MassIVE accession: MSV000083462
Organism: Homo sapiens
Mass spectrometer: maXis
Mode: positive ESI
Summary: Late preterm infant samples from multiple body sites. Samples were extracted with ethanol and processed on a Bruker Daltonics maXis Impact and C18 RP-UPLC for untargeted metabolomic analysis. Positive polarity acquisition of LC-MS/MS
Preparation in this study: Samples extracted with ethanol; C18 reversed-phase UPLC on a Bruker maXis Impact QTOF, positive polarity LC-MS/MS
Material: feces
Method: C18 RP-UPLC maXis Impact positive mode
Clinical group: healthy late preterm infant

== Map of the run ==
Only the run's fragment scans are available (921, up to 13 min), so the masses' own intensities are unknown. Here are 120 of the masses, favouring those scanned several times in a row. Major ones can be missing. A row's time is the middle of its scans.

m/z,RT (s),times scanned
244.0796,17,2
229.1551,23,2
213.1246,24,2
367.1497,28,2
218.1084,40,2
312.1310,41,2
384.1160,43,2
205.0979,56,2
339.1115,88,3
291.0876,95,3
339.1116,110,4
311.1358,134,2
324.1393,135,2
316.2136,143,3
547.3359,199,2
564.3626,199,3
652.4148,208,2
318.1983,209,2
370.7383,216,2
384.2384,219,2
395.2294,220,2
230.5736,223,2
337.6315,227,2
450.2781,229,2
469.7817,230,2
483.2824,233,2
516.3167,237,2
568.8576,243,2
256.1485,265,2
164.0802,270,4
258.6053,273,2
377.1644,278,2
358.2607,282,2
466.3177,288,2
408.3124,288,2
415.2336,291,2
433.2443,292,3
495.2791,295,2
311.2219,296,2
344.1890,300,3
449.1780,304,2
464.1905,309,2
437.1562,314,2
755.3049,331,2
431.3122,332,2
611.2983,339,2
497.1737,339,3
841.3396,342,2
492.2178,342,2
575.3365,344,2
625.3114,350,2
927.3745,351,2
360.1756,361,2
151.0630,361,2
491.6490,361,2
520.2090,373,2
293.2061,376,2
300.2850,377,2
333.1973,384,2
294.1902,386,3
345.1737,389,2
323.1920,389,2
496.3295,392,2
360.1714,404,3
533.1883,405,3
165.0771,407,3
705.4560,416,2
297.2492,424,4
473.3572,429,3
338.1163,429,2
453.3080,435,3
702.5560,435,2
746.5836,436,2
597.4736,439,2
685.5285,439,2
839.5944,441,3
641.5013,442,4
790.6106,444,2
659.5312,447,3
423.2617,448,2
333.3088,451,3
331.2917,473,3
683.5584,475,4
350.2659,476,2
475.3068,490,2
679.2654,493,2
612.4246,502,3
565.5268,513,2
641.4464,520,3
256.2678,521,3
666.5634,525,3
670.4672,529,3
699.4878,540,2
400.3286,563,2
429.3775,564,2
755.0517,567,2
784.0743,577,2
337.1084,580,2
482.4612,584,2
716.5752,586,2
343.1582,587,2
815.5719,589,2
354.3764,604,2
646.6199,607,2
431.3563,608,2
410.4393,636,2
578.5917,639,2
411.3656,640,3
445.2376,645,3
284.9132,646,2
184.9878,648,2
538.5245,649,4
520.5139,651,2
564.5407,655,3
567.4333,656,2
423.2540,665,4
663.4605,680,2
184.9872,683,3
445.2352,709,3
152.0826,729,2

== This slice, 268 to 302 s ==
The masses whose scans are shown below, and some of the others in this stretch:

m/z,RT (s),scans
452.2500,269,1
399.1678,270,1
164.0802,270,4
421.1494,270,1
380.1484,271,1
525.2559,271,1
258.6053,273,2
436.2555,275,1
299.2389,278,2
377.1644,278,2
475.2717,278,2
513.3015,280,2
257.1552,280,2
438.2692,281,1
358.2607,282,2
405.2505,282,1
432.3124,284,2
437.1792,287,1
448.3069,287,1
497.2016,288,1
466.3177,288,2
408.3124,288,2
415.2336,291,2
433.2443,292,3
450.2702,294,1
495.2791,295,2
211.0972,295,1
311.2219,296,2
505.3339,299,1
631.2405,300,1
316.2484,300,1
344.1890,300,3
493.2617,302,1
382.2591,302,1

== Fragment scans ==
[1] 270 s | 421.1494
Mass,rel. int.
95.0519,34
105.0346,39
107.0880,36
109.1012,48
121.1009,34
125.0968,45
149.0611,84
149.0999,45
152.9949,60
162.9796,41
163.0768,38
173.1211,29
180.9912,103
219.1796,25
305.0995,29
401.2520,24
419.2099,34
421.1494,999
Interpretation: Ion formula probably C19H26NaO9+. This scan alone may not settle the call. (p = 0.74).
Peak assignments: 421.1494 precursor | 305.0995 C14H18NaO6+ | 163.0768 C10H11O2+ | 149.0611 C9H9O2+ | 125.0968 C8H13O+ | 107.0880 C8H11+ | 105.0346 C7H5O+

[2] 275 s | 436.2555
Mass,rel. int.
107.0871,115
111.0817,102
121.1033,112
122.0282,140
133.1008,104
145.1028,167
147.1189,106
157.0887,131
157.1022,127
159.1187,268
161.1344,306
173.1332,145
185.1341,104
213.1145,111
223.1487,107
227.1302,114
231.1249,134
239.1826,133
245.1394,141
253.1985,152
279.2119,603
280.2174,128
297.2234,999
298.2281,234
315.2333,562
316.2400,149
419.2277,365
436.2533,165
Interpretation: C24H38NO4S+; most likely C24H37NO4S as [M+H]+. No structure assigned. (p = 0.79).
Peak assignments: 436.2533 precursor | 419.2277 C24H35O4S+ | 315.2333 C21H31O2+ | 279.2119 C21H27+ | 245.1394 C16H21S+ | 227.1302 C12H19O4+ | 223.1487 C17H19+ | 213.1145 C11H17O4+ | 185.1341 C14H17+ | 173.1332 C13H17+ | 161.1344 C12H17+ | 159.1187 C12H15+ | 157.1022 C12H13+ | 157.0887 C8H13O3+ | 147.1189 C11H15+ | 145.1028 C11H13+ | 133.1008 C10H13+ | 122.0282 C3H8NO2S+ | 121.1033 C9H13+ | 111.0817 C7H11O+ | 107.0871 C8H11+
Candidates for C24H37NO4S [M+H]+, with the chance of each: 0.54 CC(=O)C1C(SCC(N)C(=O)O)CC2C3CC=C4CC(O)CCC4(C)C3CCC21C | 0.46 other

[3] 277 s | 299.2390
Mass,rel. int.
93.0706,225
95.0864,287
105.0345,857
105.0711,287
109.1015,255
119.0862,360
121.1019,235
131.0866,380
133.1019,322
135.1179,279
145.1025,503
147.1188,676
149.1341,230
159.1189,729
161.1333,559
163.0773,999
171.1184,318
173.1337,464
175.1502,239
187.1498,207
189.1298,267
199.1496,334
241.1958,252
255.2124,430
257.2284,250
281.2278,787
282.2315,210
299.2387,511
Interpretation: The ion is C21H31O+. (p = 1.00). Class: Steroids and steroid derivatives.
Peak assignments: 299.2387 precursor | 281.2278 C21H29+ | 257.2284 C19H29+ | 255.2124 C19H27+ | 241.1958 C18H25+ | 199.1496 C15H19+ | 189.1298 C13H17O+ | 187.1498 C14H19+ | 175.1502 C13H19+ | 173.1337 C13H17+ | 171.1184 C13H15+ | 161.1333 C12H17+ | 159.1189 C12H15+ | 149.1341 C11H17+ | 147.1188 C11H15+ | 145.1025 C11H13+ | 135.1179 C10H15+ | 133.1019 C10H13+ | 131.0866 C10H11+ | 121.1019 C9H13+ | 119.0862 C9H11+ | 109.1015 C8H13+ | 105.0711 C8H9+ | 105.0345 C7H5O+ | 95.0864 C7H11+ | 93.0706 C7H9+
Candidates, with the chance of each: 0.39 5beta-pregnan-3,20-dione, CC(=O)C1CCC2C3CCC4CC(=O)CCC4(C)C3CCC12C as [M+H-H2O]+ | 0.05 CC(=O)C1(O)CCC2C3CCC4CC(O)CCC4(C)C3CCC21C as [M+H-2H2O]+ | 0.04 CC(=O)C1(O)CCC2C3CCC4CC=CCC4(C)C3CCC21C as [M+H-H2O]+ (in silico) | 0.52 other

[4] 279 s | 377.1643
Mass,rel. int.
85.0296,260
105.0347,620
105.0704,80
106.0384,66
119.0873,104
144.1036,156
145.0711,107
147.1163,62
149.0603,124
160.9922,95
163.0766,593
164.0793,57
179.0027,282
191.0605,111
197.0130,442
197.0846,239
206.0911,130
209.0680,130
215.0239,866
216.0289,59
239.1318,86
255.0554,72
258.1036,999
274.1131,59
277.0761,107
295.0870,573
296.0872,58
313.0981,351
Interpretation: By mass alone: 85.0296 C4H5O2+. No confident formula. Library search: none.

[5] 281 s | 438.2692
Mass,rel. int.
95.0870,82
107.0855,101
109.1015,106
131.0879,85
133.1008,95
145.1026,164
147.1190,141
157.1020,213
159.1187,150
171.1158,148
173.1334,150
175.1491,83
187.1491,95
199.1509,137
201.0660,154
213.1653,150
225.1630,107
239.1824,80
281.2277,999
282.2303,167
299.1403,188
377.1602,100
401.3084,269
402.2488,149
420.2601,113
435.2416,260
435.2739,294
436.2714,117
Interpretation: C24H40NO4S+; most likely C24H39NO4S as [M+H]+. No structure assigned. (p = 0.82). Class: Steroids and steroid derivatives.
Peak assignments: 420.2601 C24H38NO3S+ | 402.2488 C24H36NO2S+ | 281.2277 C21H29+ | 225.1630 C17H21+ | 213.1653 C16H21+ | 187.1491 C14H19+ | 175.1491 C13H19+ | 173.1334 C13H17+ | 159.1187 C12H15+ | 157.1020 C12H13+ | 147.1190 C11H15+ | 145.1026 C11H13+ | 133.1008 C10H13+ | 131.0879 C10H11+ | 109.1015 C8H13+ | 107.0855 C8H11+ | 95.0870 C7H11+

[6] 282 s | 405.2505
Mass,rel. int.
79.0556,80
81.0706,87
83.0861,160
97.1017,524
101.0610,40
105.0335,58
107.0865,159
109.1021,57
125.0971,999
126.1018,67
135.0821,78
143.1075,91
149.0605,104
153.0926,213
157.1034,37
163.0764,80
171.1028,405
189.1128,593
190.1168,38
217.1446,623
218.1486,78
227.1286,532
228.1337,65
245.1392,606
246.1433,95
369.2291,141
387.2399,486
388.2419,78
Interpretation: Ion formula probably C20H37O8+.
Peak assignments: 387.2399 C20H35O7+ | 369.2291 C20H33O6+ | 245.1392 C12H21O5+ | 227.1286 C12H19O4+ | 217.1446 C11H21O4+ | 189.1128 C9H17O4+ | 171.1028 C9H15O3+ | 163.0764 C10H11O2+ | 153.0926 C9H13O2+ | 149.0605 C9H9O2+ | 143.1075 C8H15O2+ | 135.0821 C9H11O+ | 125.0971 C8H13O+ | 109.1021 C8H13+ | 107.0865 C8H11+ | 105.0335 C7H5O+ | 97.1017 C7H13+ | 83.0861 C6H11+ | 81.0706 C6H9+ | 79.0556 C6H7+

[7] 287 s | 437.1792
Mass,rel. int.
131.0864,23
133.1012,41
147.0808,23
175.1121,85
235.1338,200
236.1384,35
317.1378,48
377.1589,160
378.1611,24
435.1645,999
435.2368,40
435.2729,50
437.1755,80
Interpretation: C20H30NaO9+; most likely C20H30O9 as [M+Na]+. No structure assigned.

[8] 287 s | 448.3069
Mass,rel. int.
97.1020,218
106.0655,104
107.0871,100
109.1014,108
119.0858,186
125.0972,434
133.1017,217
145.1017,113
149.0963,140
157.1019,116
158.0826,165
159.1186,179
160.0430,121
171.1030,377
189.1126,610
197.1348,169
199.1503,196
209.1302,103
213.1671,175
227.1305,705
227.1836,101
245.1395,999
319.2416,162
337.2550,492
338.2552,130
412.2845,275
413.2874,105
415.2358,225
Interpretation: The ion is C26H42NO5+. (p = 0.98). Class: Steroids and steroid derivatives. This scan alone may not settle the call.
Peak assignments: 412.2845 C26H38NO3+ | 337.2550 C24H33O+ | 319.2416 C24H31+ | 245.1395 C12H21O5+ | 227.1836 C17H23+ | 227.1305 C12H19O4+ | 213.1671 C16H21+ | 199.1503 C15H19+ | 197.1348 C15H17+ | 189.1126 C9H17O4+ | 171.1030 C9H15O3+ | 159.1186 C12H15+ | 158.0826 C7H12NO3+ | 157.1019 C12H13+ | 149.0963 C10H13O+ | 145.1017 C11H13+ | 133.1017 C10H13+ | 125.0972 C8H13O+ | 119.0858 C9H11+ | 109.1014 C8H13+ | 107.0871 C8H11+ | 106.0655 C7H8N+ | 97.1020 C7H13+

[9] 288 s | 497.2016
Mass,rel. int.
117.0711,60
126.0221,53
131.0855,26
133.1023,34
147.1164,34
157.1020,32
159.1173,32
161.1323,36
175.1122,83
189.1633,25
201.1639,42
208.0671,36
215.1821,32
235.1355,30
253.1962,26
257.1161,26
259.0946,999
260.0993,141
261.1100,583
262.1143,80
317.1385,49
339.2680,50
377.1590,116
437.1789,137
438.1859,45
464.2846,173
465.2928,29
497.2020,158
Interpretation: Ion formula probably C22H34NaO11+. This scan alone may not settle the call. (p = 0.77).
Peak assignments: 497.2020 precursor | 437.1789 C20H30NaO9+ | 317.1385 C16H22NaO5+ | 261.1100 C13H18NaO4+ | 259.0946 C13H16NaO4+ | 117.0711 C9H9+

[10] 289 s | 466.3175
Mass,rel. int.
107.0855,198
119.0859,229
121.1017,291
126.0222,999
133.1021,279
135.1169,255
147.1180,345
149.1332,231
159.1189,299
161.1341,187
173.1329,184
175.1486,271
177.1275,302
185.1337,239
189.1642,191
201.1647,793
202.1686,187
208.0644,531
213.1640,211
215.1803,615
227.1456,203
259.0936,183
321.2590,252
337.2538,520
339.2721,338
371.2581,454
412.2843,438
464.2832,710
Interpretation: Ion formula probably C26H44NO6+. (p = 0.65). Class: Steroids and steroid derivatives.
Peak assignments: 371.2581 C24H35O3+ | 339.2721 C24H35O+ | 337.2538 C24H33O+ | 321.2590 C24H33+ | 227.1456 C16H19O+ | 215.1803 C16H23+ | 213.1640 C16H21+ | 201.1647 C15H21+ | 189.1642 C14H21+ | 185.1337 C14H17+ | 177.1275 C12H17O+ | 175.1486 C13H19+ | 173.1329 C13H17+ | 161.1341 C12H17+ | 159.1189 C12H15+ | 149.1332 C11H17+ | 147.1180 C11H15+ | 135.1169 C10H15+ | 133.1021 C10H13+ | 121.1017 C9H13+ | 119.0859 C9H11+ | 107.0855 C8H11+

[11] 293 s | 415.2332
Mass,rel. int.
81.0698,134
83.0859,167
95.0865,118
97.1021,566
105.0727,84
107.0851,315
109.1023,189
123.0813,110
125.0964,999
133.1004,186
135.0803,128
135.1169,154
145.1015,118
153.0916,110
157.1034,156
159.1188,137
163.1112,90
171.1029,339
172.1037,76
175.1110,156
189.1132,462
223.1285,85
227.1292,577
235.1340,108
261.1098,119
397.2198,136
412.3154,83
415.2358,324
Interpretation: The ion is C21H35O8+. This scan alone may not settle the call. (p = 0.90).
Peak assignments: 415.2358 precursor | 235.1340 C14H19O3+ | 227.1292 C12H19O4+ | 189.1132 C9H17O4+ | 175.1110 C12H15O+ | 171.1029 C9H15O3+ | 163.1112 C11H15O+ | 159.1188 C12H15+ | 157.1034 C12H13+ | 153.0916 C9H13O2+ | 145.1015 C11H13+ | 135.1169 C10H15+ | 135.0803 C9H11O+ | 133.1004 C10H13+ | 125.0964 C8H13O+ | 123.0813 C8H11O+ | 109.1023 C8H13+ | 107.0851 C8H11+ | 97.1021 C7H13+ | 95.0865 C7H11+ | 83.0859 C6H11+ | 81.0698 C6H9+

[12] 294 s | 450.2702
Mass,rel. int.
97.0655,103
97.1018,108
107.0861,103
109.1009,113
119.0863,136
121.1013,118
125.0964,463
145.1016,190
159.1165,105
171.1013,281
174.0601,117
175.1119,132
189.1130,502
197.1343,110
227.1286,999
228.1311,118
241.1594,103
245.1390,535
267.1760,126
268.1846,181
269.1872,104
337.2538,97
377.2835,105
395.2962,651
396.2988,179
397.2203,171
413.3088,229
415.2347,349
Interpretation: Ion formula probably C21H40NO9+.
Peak assignments: 415.2347 C21H35O8+ | 397.2203 C21H33O7+ | 245.1390 C12H21O5+ | 241.1594 C17H21O+ | 227.1286 C12H19O4+ | 197.1343 C15H17+ | 189.1130 C9H17O4+ | 175.1119 C12H15O+ | 171.1013 C9H15O3+ | 159.1165 C12H15+ | 145.1016 C11H13+ | 125.0964 C8H13O+ | 121.1013 C9H13+ | 119.0863 C9H11+ | 109.1009 C8H13+ | 107.0861 C8H11+ | 97.1018 C7H13+ | 97.0655 C6H9O+

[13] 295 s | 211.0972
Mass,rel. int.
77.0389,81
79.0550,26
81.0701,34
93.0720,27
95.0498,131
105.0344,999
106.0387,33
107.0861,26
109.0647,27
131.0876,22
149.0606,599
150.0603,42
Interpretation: [M+H]+ of C11H14O4, probably 2-(2-Hydroxyethoxy)ethyl benzoate, O=C(OCCOCCO)c1ccccc1. (p = 0.74). Class: Benzene and substituted derivatives.
Peak assignments: 149.0606 C9H9O2+ | 105.0344 C7H5O+ benzoyl | 95.0498 C6H7O+ | 77.0389 C6H5+ phenyl
Candidates for C11H14O4 [M+H]+, with the chance of each: 0.74 2-(2-Hydroxyethoxy)ethyl benzoate, O=C(OCCOCCO)c1ccccc1 | 0.26 other

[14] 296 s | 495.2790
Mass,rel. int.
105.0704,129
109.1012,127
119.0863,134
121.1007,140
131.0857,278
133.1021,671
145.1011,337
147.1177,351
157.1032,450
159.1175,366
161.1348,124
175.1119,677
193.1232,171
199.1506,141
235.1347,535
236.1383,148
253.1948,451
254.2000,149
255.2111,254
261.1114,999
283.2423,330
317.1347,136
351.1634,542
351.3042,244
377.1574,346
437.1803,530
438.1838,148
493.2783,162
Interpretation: Tentative formulas, best first: C30H39O6+ 0.45. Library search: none. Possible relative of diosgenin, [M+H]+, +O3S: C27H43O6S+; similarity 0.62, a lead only.

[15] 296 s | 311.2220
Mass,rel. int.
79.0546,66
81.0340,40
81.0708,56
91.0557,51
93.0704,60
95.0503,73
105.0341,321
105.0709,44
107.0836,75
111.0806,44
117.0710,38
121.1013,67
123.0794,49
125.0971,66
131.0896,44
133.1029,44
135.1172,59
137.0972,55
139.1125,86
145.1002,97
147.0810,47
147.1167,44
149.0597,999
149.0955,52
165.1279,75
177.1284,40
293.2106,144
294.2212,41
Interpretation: C18H31O4+; most likely C18H30O4 as [M+H]+. No structure assigned. (p = 0.85).
Peak assignments: 293.2106 C18H29O3+ | 177.1284 C12H17O+ | 165.1279 C11H17O+ | 149.0955 C10H13O+ | 149.0597 C9H9O2+ | 147.1167 C11H15+ | 147.0810 C10H11O+ | 139.1125 C9H15O+ | 137.0972 C9H13O+ | 135.1172 C10H15+ | 133.1029 C10H13+ | 125.0971 C8H13O+ | 121.1013 C9H13+ | 111.0806 C7H11O+ | 105.0709 C8H9+ | 105.0341 C7H5O+ | 95.0503 C6H7O+ | 93.0704 C7H9+ | 91.0557 C7H7+ | 81.0708 C6H9+ | 81.0340 C5H5O+ | 79.0546 C6H7+

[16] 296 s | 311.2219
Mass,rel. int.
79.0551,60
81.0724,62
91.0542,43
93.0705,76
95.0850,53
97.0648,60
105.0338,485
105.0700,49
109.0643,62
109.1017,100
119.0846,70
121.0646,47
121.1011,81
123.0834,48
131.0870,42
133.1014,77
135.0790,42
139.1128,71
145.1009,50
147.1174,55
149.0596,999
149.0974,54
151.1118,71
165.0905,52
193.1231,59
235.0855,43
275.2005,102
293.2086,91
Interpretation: Ion formula probably C18H31O4+. (p = 0.82).
Peak assignments: 275.2005 C18H27O2+ | 193.1231 C12H17O2+ | 165.0905 C10H13O2+ | 151.1118 C10H15O+ | 149.0974 C10H13O+ | 149.0596 C9H9O2+ | 147.1174 C11H15+ | 145.1009 C11H13+ | 139.1128 C9H15O+ | 133.1014 C10H13+ | 131.0870 C10H11+ | 121.1011 C9H13+ | 121.0646 C8H9O+ | 119.0846 C9H11+ | 109.1017 C8H13+ | 109.0643 C7H9O+ | 105.0700 C8H9+ | 105.0338 C7H5O+ | 97.0648 C6H9O+ | 95.0850 C7H11+ | 93.0705 C7H9+ | 91.0542 C7H7+ | 79.0551 C6H7+

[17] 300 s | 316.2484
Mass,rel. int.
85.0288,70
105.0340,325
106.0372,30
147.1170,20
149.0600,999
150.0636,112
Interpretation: Ion formula probably C17H34NO4+. (p = 0.69).
Peak assignments: 149.0600 C9H9O2+ | 105.0340 C7H5O+ | 85.0288 C4H5O2+

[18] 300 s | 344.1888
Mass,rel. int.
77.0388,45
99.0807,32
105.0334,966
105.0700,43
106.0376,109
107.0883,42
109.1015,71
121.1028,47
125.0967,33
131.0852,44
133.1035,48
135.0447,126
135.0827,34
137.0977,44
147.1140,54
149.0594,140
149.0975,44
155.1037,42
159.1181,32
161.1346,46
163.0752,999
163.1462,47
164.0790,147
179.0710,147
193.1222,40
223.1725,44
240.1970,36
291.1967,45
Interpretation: Ion formula probably C20H26NO4+. This spectrum alone may not be enough to confirm it. (p = 0.58).
Peak assignments: 223.1725 C14H23O2+ | 179.0710 C10H11O3+ | 163.0752 C10H11O2+ | 161.1346 C12H17+ | 149.0975 C10H13O+ | 149.0594 C9H9O2+ | 137.0977 C9H13O+ | 135.0447 C8H7O2+ | 133.1035 C10H13+ | 131.0852 C10H11+ | 121.1028 C9H13+ | 109.1015 C8H13+ | 105.0700 C8H9+ | 105.0334 C7H5O+ | 77.0388 C6H5+

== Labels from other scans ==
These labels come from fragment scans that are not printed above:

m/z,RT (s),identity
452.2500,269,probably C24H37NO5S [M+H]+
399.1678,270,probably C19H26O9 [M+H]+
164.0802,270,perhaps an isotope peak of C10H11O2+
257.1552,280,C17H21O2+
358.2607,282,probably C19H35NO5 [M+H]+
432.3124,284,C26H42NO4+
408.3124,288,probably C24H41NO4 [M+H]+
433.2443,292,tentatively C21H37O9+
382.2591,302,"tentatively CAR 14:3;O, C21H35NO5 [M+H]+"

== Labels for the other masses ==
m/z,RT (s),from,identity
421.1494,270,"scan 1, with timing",probably [M+Na]+ of the molecule that gives 399.1678 (C19H26O9)
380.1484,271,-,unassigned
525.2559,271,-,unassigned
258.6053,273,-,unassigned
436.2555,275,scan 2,probably C24H37NO4S [M+H]+
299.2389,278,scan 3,C21H31O+
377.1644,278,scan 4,unassigned
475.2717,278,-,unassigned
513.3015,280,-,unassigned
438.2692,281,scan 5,probably C24H39NO4S [M+H]+
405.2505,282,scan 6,tentatively C20H37O8+
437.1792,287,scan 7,probably C20H30O9 [M+Na]+
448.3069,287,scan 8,probably C26H42NO5+
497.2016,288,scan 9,tentatively C22H34NaO11+
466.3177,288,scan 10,tentatively C26H44NO6+
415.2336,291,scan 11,probably C21H35O8+
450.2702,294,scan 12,tentatively C21H40NO9+
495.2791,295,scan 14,unassigned
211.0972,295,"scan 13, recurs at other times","likely 2-(2-Hydroxyethoxy)ethyl benzoate, C11H14O4 [M+H]+, usually a lab contaminant (perhaps background, or a peak's tail)"
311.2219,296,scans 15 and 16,probably C18H30O4 [M+H]+
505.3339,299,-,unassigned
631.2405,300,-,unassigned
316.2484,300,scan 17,tentatively C17H34NO4+
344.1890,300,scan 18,tentatively C20H26NO4+
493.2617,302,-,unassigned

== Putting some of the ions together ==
- At 270 s, 2 masses probably come from one molecule, C19H26O9: 399.1678 [M+H]+ and 421.1494 [M+Na]+.